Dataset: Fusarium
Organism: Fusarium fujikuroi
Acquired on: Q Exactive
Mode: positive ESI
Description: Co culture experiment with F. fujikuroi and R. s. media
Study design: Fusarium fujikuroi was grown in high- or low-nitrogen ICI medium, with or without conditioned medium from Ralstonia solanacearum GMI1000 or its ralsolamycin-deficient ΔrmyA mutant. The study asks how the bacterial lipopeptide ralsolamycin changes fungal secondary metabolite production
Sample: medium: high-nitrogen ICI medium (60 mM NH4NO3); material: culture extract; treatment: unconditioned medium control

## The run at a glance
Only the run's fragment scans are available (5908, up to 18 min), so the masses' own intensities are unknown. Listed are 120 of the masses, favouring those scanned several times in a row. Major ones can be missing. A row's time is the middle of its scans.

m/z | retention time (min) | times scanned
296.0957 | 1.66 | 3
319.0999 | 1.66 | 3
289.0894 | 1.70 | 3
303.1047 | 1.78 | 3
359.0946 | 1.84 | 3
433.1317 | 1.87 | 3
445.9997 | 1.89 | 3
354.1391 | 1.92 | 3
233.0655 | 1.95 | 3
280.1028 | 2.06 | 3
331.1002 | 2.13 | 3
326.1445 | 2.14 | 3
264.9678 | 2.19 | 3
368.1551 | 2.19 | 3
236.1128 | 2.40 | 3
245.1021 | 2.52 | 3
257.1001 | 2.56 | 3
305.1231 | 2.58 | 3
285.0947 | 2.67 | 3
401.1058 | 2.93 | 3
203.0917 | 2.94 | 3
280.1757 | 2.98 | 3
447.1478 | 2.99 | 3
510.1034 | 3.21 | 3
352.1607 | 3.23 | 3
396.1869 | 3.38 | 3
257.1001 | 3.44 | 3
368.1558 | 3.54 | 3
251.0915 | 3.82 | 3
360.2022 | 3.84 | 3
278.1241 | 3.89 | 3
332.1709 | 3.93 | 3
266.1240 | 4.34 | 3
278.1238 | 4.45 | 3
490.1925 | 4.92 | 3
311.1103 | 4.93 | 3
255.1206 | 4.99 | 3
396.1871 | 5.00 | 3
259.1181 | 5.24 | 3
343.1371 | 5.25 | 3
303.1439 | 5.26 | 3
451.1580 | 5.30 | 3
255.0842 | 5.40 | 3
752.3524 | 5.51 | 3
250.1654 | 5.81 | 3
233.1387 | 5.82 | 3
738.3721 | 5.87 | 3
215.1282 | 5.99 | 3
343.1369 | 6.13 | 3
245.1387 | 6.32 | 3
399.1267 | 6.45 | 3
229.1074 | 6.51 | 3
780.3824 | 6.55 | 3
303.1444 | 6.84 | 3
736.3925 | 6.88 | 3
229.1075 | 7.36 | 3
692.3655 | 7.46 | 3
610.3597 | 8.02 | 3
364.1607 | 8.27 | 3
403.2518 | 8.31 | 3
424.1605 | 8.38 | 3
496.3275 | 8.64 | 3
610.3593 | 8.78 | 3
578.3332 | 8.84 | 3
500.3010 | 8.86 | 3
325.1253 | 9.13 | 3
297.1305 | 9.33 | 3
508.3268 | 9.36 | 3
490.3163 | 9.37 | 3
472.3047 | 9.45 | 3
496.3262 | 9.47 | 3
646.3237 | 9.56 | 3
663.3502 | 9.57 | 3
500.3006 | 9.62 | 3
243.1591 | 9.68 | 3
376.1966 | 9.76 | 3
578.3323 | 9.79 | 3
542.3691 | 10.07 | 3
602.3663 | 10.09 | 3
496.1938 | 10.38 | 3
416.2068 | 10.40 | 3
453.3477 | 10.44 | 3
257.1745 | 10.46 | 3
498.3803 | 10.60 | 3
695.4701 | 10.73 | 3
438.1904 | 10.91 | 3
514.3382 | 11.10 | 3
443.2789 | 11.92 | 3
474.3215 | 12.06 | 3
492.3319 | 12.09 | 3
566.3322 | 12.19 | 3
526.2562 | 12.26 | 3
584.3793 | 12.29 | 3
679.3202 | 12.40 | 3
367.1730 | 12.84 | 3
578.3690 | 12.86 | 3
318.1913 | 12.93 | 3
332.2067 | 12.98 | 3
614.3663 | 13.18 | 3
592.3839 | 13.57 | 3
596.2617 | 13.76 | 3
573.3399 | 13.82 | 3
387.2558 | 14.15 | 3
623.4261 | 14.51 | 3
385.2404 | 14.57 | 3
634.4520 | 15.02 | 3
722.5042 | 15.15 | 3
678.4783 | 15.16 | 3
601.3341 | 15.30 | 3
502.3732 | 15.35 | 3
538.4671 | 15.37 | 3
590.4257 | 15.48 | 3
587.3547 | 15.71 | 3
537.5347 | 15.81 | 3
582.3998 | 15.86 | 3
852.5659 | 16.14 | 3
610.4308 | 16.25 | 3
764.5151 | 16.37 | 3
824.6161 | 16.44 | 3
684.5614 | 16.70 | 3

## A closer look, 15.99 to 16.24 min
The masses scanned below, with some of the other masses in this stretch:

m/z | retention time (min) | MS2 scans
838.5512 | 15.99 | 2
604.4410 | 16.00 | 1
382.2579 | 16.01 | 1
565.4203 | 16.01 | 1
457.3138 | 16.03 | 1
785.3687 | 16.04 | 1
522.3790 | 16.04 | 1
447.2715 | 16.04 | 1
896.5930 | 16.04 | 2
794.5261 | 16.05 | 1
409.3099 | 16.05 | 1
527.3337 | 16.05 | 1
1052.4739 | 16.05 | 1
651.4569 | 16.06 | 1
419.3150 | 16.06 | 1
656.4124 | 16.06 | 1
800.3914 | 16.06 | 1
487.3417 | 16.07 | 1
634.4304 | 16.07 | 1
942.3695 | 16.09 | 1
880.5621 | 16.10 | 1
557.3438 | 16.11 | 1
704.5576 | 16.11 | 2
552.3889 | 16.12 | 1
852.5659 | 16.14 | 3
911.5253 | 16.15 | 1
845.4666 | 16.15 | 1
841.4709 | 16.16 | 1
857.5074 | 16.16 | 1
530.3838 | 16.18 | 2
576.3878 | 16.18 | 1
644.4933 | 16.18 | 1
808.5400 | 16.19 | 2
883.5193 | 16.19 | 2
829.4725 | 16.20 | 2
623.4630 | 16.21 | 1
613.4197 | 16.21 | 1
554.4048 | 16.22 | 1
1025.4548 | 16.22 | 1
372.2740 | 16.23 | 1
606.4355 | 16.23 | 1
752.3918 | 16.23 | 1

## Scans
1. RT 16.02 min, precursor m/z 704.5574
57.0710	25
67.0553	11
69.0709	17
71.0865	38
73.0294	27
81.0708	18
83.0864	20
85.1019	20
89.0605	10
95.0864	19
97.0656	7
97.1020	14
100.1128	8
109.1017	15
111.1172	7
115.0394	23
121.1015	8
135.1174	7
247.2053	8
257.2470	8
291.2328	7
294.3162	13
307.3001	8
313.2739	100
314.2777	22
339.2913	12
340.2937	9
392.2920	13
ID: Probably PE O-34:1, C39H78NO7P, as [M+H]+.
Peak formulas, by exact mass:
57.0710 C4H9+
67.0553 C5H7+
69.0709 C5H9+
71.0865 C5H11+
73.0294 C3H5O2+
81.0708 C6H9+
83.0864 C6H11+
85.1019 C6H13+
95.0864 C7H11+
97.0656 C6H9O+
97.1020 C7H13+
100.1128 C6H14N+
109.1017 C8H13+
111.1172 C8H15+
115.0394 C5H7O3+
121.1015 C9H13+
135.1174 C10H15+
247.2053 C17H27O+
291.2328 C19H31O2+
294.3162 C20H40N+
307.3001 C21H39O+
313.2739 C19H37O3+
339.2913 C21H39O3+
392.2920 C20H43NO4P+

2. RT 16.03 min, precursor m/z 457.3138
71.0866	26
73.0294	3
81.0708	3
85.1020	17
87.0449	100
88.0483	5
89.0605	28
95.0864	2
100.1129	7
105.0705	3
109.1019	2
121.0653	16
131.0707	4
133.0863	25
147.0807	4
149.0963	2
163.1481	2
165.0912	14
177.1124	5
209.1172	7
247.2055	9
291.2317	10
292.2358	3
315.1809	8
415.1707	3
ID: Low-mass fragments fit 121.0653 C8H9O+, 100.1129 C6H14N+, 89.0605 C4H9O2+, 87.0449 C4H7O2+, 85.1020 C6H13+, 71.0866 C5H11+. Commonly read as 89.0605 (polyethylene glycol unit), though other structures fit. Candidate ion formulas, none certain: C25H45O7+ 0.19. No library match.

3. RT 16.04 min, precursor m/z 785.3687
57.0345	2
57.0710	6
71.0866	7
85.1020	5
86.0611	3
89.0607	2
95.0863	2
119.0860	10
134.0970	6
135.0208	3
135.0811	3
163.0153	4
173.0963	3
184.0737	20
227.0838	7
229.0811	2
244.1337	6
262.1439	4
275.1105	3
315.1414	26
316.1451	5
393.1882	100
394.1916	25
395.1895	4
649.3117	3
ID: Possibly a dimer of the ion at 393.1882. Low-mass fragments fit 134.0970 C9H12N+, 119.0860 C9H11+, 85.1020 C6H13+, 71.0866 C5H11+, 57.0710 C4H9+. No confident formula. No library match.

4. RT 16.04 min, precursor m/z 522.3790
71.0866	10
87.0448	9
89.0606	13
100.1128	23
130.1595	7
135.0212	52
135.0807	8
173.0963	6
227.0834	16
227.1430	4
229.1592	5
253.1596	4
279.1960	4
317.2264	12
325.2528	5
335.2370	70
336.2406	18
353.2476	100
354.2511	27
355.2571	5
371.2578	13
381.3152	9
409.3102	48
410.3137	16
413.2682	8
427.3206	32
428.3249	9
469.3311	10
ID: Composition C30H52NO6+; not identified further. Some main peaks are unassigned, so the spectrum may be mixed.

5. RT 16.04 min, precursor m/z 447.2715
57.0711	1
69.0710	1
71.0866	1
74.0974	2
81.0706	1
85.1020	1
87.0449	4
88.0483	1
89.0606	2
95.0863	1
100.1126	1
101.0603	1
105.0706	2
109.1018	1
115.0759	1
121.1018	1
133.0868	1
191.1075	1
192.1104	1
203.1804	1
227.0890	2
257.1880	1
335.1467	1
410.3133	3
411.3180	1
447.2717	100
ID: Ion formula probably C24H40NaO6+.
Peak formulas, by exact mass:
57.0711 C4H9+
69.0710 C5H9+
71.0866 C5H11+
81.0706 C6H9+
85.1020 C6H13+
87.0449 C4H7O2+
95.0863 C7H11+
101.0603 C5H9O2+
105.0706 C8H9+
109.1018 C8H13+
115.0759 C6H11O2+
121.1018 C9H13+
191.1075 C12H15O2+
203.1804 C15H23+
227.0890 C9H16NaO5+
257.1880 C16H26NaO+ loss of C8H14O5
335.1467 C16H24NaO6+ loss of C8H16
447.2717 precursor

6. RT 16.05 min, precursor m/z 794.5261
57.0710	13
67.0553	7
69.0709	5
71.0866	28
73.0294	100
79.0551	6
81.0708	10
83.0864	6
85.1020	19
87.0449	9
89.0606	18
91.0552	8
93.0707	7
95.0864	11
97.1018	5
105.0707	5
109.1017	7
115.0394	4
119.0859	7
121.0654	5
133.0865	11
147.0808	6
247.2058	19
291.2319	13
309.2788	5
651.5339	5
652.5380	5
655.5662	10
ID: Low-mass fragments fit 133.0865 C6H13O3+, 121.0654 C8H9O+, 119.0859 C9H11+, 109.1017 C8H13+, 105.0707 C8H9+, 95.0864 C7H11+, 93.0707 C7H9+, 91.0552 C7H7+, 89.0606 C4H9O2+, 87.0449 C4H7O2+, 85.1020 C6H13+, 83.0864 C6H11+, 81.0708 C6H9+, 79.0551 C6H7+, 73.0294 C3H5O2+, 71.0866 C5H11+, 67.0553 C5H7+. Commonly read as 89.0606 (polyethylene glycol unit), though other structures fit. No confident formula. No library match.

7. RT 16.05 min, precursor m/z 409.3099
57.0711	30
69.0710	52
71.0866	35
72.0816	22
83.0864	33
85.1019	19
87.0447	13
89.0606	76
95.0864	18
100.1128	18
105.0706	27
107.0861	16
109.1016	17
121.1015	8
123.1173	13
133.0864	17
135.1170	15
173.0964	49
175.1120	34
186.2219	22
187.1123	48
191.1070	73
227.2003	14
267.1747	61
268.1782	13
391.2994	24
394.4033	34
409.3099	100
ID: Low-mass fragments fit 135.1170 C10H15+, 123.1173 C9H15+, 121.1015 C9H13+, 109.1016 C8H13+, 107.0861 C8H11+, 105.0706 C8H9+, 100.1128 C6H14N+, 95.0864 C7H11+, 89.0606 C4H9O2+, 87.0447 C4H7O2+, 85.1019 C6H13+, 83.0864 C6H11+, 72.0816 C4H10N+, 71.0866 C5H11+, 69.0710 C5H9+. Commonly read as 89.0606 (polyethylene glycol unit), though other structures fit. No confident formula. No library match.

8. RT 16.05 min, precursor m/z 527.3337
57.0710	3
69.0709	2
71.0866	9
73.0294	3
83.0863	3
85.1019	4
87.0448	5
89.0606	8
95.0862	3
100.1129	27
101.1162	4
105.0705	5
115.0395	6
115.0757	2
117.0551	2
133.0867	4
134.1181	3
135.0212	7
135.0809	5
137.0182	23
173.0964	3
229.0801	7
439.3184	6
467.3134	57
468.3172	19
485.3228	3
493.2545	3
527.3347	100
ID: C30H48NaO6+; most likely C30H48O6 as [M+Na]+. No structure assigned.
Peak formulas, by exact mass:
57.0710 C4H9+
69.0709 C5H9+
71.0866 C5H11+
73.0294 C3H5O2+
83.0863 C6H11+
85.1019 C6H13+
87.0448 C4H7O2+
95.0862 C7H11+
105.0705 C8H9+
115.0395 C5H7O3+
115.0757 C6H11O2+
117.0551 C5H9O3+
135.0809 C9H11O+
173.0964 C12H13O+
439.3184 C27H44NaO3+ loss of C3H4O3
467.3134 C28H44NaO4+ loss of C2H4O2
527.3347 precursor

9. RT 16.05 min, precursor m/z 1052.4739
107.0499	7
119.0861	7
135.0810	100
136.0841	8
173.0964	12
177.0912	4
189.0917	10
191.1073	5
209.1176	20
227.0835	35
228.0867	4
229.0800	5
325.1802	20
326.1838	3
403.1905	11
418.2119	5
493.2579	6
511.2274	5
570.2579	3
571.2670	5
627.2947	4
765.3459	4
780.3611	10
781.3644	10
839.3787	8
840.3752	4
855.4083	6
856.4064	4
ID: Low-mass fragments fit 119.0861 C9H11+, 107.0499 C7H7O+. No confident formula. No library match.

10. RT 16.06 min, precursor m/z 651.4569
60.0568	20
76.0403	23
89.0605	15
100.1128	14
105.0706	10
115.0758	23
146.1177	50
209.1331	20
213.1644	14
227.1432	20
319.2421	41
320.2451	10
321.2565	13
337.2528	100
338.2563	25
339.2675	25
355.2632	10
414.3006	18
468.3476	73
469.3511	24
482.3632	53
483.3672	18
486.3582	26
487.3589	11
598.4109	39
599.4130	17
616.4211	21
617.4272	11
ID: C36H63N2O8+; most likely C36H59NO8 as [M+NH4]+. No structure assigned.
Peak formulas, by exact mass:
76.0403 C2H6NO2+
100.1128 C6H14N+
105.0706 C8H9+
115.0758 C6H11O2+
146.1177 C7H16NO2+
209.1331 C16H17+
213.1644 C16H21+
227.1432 C16H19O+
319.2421 C24H31+
321.2565 C19H33N2O2+
337.2528 C24H33O+
339.2675 C19H35N2O3+
355.2632 C24H35O2+
414.3006 C26H40NO3+
468.3476 C27H48O6+•
482.3632 C28H50O6+•
486.3582 C30H48NO4+ loss of C6H15NO4
598.4109 C36H56NO6+ loss of 2 H2O + NH3
616.4211 C36H58NO7+ loss of H2O + NH3

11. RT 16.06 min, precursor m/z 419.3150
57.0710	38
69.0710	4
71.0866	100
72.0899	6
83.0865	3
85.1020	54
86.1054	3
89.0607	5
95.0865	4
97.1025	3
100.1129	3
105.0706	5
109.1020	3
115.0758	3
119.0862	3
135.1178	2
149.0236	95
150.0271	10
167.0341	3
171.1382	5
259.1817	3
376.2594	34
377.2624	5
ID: Candidate ion formulas, none certain: C26H43O4+ 0.71. Under C26H43O4+: fragments: 171.1382 C10H19O2+, 149.0236 C8H5O3+, 105.0706 C8H9+, 85.1020 C6H13+, 71.0866 C5H11+, 69.0710 C5H9+, 57.0710 C4H9+. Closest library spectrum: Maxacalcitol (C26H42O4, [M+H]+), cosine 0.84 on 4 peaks; too weak to name it.

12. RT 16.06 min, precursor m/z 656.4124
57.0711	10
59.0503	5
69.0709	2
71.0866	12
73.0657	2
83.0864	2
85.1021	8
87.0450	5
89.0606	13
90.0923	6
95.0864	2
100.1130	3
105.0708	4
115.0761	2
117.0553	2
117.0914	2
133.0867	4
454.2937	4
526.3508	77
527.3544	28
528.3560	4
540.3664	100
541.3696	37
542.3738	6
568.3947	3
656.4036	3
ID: Comes out with scan 10, and together they fit one molecule, C36H59NO8, as [M+NH4]+ there and [M+Na]+ here. So this ion is probably C36H59NNaO8+.
Peak formulas, by exact mass:
57.0711 C4H9+
59.0503 C3H7O+
71.0866 C5H11+
85.1021 C6H13+
87.0450 C4H7O2+
90.0923 C4H12NO+
105.0708 C8H9+
526.3508 C30H49NNaO5+ loss of C6H10O3
540.3664 C31H51NNaO5+ loss of C5H8O3

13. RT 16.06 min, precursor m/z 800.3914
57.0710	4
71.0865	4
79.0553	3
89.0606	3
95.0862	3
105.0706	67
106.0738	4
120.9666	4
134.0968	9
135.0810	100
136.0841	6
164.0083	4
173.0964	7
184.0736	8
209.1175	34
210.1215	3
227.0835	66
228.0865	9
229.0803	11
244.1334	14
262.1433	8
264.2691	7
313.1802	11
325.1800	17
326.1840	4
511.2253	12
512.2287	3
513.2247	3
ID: Low-mass fragments fit 134.0968 C9H12N+, 105.0706 C8H9+. No confident formula. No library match.

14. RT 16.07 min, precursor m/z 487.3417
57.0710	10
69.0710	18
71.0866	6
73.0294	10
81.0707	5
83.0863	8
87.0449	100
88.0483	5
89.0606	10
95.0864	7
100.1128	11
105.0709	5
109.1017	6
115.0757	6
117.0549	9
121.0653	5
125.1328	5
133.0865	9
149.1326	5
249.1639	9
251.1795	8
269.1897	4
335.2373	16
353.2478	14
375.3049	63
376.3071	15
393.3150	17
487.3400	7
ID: Ion formula probably C30H47O5+.
Peak formulas, by exact mass:
57.0710 C4H9+
69.0710 C5H9+
71.0866 C5H11+
73.0294 C3H5O2+
81.0707 C6H9+
83.0863 C6H11+
87.0449 C4H7O2+
95.0864 C7H11+
105.0709 C8H9+
109.1017 C8H13+
115.0757 C6H11O2+
117.0549 C5H9O3+
121.0653 C8H9O+
125.1328 C9H17+
149.1326 C11H17+
249.1639 C19H21+
251.1795 C19H23+
269.1897 C19H25O+
353.2478 C24H33O2+ loss of C6H14O3
375.3049 C28H39+
393.3150 C28H41O+ loss of C2H6O4
487.3400 precursor

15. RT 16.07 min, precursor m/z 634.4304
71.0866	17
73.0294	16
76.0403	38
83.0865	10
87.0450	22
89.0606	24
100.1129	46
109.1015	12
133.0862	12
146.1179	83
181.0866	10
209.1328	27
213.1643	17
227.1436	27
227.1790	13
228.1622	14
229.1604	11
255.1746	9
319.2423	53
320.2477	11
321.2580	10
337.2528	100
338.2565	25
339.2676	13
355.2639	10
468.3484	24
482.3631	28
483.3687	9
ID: Appears at about the same time as scan 10, and together they fit one molecule, C36H59NO8, as [M+NH4]+ there and [M+H]+ here. That would make the ion C36H60NO8+.
Peak formulas, by exact mass:
71.0866 C5H11+
73.0294 C3H5O2+
76.0403 C2H6NO2+
83.0865 C6H11+
87.0450 C4H7O2+
100.1129 C6H14N+
109.1015 C8H13+
146.1179 C7H16NO2+
181.0866 C10H13O3+
209.1328 C16H17+
213.1643 C16H21+
227.1436 C16H19O+
229.1604 C16H21O+
255.1746 C18H23O+
319.2423 C24H31+
321.2580 C24H33+
337.2528 C24H33O+
339.2676 C24H35O+
355.2639 C24H35O2+
468.3484 C30H46NO3+ loss of C6H14O5
482.3631 C31H48NO3+ loss of C5H12O5

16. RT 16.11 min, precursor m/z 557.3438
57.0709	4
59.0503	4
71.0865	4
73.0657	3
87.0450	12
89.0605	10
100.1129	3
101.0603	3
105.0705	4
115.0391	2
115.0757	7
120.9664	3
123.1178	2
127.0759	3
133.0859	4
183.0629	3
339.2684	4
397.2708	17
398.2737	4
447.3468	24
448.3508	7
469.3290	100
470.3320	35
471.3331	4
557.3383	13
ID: C31H50NaO7+; most likely C31H50O7 as [M+Na]+. No structure assigned. This ion alone may not settle the call.
Peak formulas, by exact mass:
59.0503 C3H7O+
87.0450 C4H7O2+
105.0705 C8H9+
115.0757 C6H11O2+
397.2708 C24H38NaO3+ loss of C7H12O4
469.3290 C28H46NaO4+ loss of C3H4O3

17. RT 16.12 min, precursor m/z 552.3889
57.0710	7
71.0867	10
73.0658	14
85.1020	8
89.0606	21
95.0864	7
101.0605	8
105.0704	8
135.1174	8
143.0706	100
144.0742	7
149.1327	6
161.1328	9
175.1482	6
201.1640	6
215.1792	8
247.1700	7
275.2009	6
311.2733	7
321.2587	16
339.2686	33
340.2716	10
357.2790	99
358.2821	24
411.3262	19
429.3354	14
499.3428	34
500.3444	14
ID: Elutes with scan 16, and the two masses fit one molecule, C31H50O7, as [M+Na]+ there and [M+NH4]+ here. So this ion is probably C31H54NO7+.
Peak formulas, by exact mass:
57.0710 C4H9+
71.0867 C5H11+
73.0658 C4H9O+
85.1020 C6H13+
95.0864 C7H11+
101.0605 C5H9O2+
105.0704 C8H9+
135.1174 C10H15+
149.1327 C11H17+
161.1328 C12H17+
175.1482 C13H19+
201.1640 C15H21+
215.1792 C16H23+
247.1700 C16H23O2+
275.2009 C18H27O2+
311.2733 C23H35+
357.2790 C24H37O2+ loss of C7H17NO5
411.3262 C28H43O2+
499.3428 C31H47O5+ loss of 2 H2O + NH3

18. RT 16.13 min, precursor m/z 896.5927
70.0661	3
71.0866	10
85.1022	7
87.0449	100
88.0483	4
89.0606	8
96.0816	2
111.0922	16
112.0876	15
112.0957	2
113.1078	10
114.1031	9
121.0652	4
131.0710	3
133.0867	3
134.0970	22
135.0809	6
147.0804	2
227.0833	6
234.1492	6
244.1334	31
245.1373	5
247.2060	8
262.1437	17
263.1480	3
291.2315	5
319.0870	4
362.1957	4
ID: Ion formula probably C45H86NO16+. This scan alone may not settle the call.
Peak formulas, by exact mass:
71.0866 C5H11+
85.1022 C6H13+
87.0449 C4H7O2+
89.0606 C4H9O2+
135.0809 C9H11O+
234.1492 C14H20NO2+
244.1334 C15H18NO2+
247.2060 C17H27O+
262.1437 C15H20NO3+
291.2315 C19H31O2+
319.0870 C9H19O12+
362.1957 C20H28NO5+

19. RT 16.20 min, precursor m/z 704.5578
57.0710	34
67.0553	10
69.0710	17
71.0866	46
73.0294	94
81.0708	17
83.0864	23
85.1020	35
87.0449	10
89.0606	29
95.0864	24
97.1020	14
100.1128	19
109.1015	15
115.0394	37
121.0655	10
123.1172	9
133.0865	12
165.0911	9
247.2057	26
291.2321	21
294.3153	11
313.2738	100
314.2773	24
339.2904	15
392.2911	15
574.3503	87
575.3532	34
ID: Probably PE O-34:1, C39H78NO7P, as [M+H]+.
Peak formulas, by exact mass:
57.0710 C4H9+
67.0553 C5H7+
69.0710 C5H9+
71.0866 C5H11+
73.0294 C3H5O2+
81.0708 C6H9+
83.0864 C6H11+
85.1020 C6H13+
87.0449 C4H7O2+
95.0864 C7H11+
97.1020 C7H13+
100.1128 C6H14N+
109.1015 C8H13+
115.0394 C5H7O3+
121.0655 C8H9O+
123.1172 C9H15+
165.0911 C10H13O2+
247.2057 C17H27O+
291.2321 C19H31O2+
294.3153 C20H40N+
313.2738 C19H37O3+
339.2904 C21H39O3+

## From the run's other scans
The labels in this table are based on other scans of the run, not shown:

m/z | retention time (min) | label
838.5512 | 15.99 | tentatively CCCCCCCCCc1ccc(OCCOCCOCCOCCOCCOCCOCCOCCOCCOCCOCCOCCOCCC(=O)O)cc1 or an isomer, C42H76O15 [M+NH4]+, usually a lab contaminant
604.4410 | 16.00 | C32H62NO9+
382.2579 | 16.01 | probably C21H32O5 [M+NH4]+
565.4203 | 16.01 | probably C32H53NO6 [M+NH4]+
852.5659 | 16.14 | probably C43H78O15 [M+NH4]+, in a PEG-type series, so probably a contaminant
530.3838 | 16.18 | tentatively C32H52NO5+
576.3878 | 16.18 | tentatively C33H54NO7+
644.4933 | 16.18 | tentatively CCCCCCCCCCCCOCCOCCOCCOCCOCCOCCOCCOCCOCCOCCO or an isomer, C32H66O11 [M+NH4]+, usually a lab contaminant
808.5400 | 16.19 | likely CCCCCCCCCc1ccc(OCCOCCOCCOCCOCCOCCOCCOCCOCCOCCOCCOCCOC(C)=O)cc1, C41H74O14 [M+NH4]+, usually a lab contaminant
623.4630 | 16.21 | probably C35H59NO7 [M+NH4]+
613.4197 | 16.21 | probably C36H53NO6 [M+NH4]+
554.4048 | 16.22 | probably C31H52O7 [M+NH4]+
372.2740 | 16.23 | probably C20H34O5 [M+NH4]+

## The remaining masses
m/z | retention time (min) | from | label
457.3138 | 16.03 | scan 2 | not assigned
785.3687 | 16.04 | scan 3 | not assigned
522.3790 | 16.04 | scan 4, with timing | probably [M+NH4]+ of the molecule that gives 527.3337 (C30H48O6)
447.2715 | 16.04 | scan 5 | tentatively C24H40NaO6+
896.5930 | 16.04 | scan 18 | tentatively C45H86NO16+, in a PEG-type series, so probably a contaminant
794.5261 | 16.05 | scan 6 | not assigned
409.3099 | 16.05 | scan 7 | not assigned
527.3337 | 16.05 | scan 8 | probably C30H48O6 [M+Na]+
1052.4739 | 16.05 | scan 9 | not assigned
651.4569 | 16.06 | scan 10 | probably C36H59NO8 [M+NH4]+
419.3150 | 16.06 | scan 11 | not assigned
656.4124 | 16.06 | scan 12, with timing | probably [M+Na]+ of the molecule that gives 651.4569 (C36H59NO8)
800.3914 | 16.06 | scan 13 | not assigned
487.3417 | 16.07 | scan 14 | tentatively C30H47O5+
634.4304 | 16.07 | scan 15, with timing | probably [M+H]+ of the molecule that gives 651.4569 (C36H59NO8)
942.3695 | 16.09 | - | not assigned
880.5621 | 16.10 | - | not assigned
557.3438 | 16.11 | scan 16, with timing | probably [M+Na]+ of the molecule that gives 552.3889 (C31H50O7)
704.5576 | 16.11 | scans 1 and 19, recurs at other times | likely PE O-34:1, C39H78NO7P [M+H]+ (perhaps background, or a peak's tail)
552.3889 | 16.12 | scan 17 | probably C31H50O7 [M+NH4]+
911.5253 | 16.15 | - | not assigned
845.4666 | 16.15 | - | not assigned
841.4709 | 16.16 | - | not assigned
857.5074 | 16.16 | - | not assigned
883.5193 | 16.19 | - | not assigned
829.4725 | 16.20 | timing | probably [M+K]+ of the molecule that gives 808.5400 (C41H74O14), usually a lab contaminant
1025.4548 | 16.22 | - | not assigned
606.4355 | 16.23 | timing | probably [M+H]+ of the molecule that gives 623.4630 (C35H59NO7)
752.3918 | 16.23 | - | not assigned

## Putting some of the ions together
- At 16.05 min, 2 masses probably come from one molecule, C30H48O6: 527.3337 [M+Na]+ and 522.3790 [M+NH4]+.
- At 16.06 min, 3 masses probably come from one molecule, C36H59NO8: 651.4569 [M+NH4]+, 634.4304 [M+H]+ and 656.4124 [M+Na]+.
- At 16.12 min, 2 masses probably come from one molecule, C31H50O7: 552.3889 [M+NH4]+ and 557.3438 [M+Na]+.
- At 16.19 min, 2 masses probably come from one molecule, likely CCCCCCCCCc1ccc(OCCOCCOCCOCCOCCOCCOCCOCCOCCOCCOCCOCCOC(C)=O)cc1 (C41H74O14), usually a lab contaminant: 808.5400 [M+NH4]+ and 829.4725 [M+K]+.
- At 16.21 min, 2 masses probably come from one molecule, C35H59NO7: 623.4630 [M+NH4]+ and 606.4355 [M+H]+.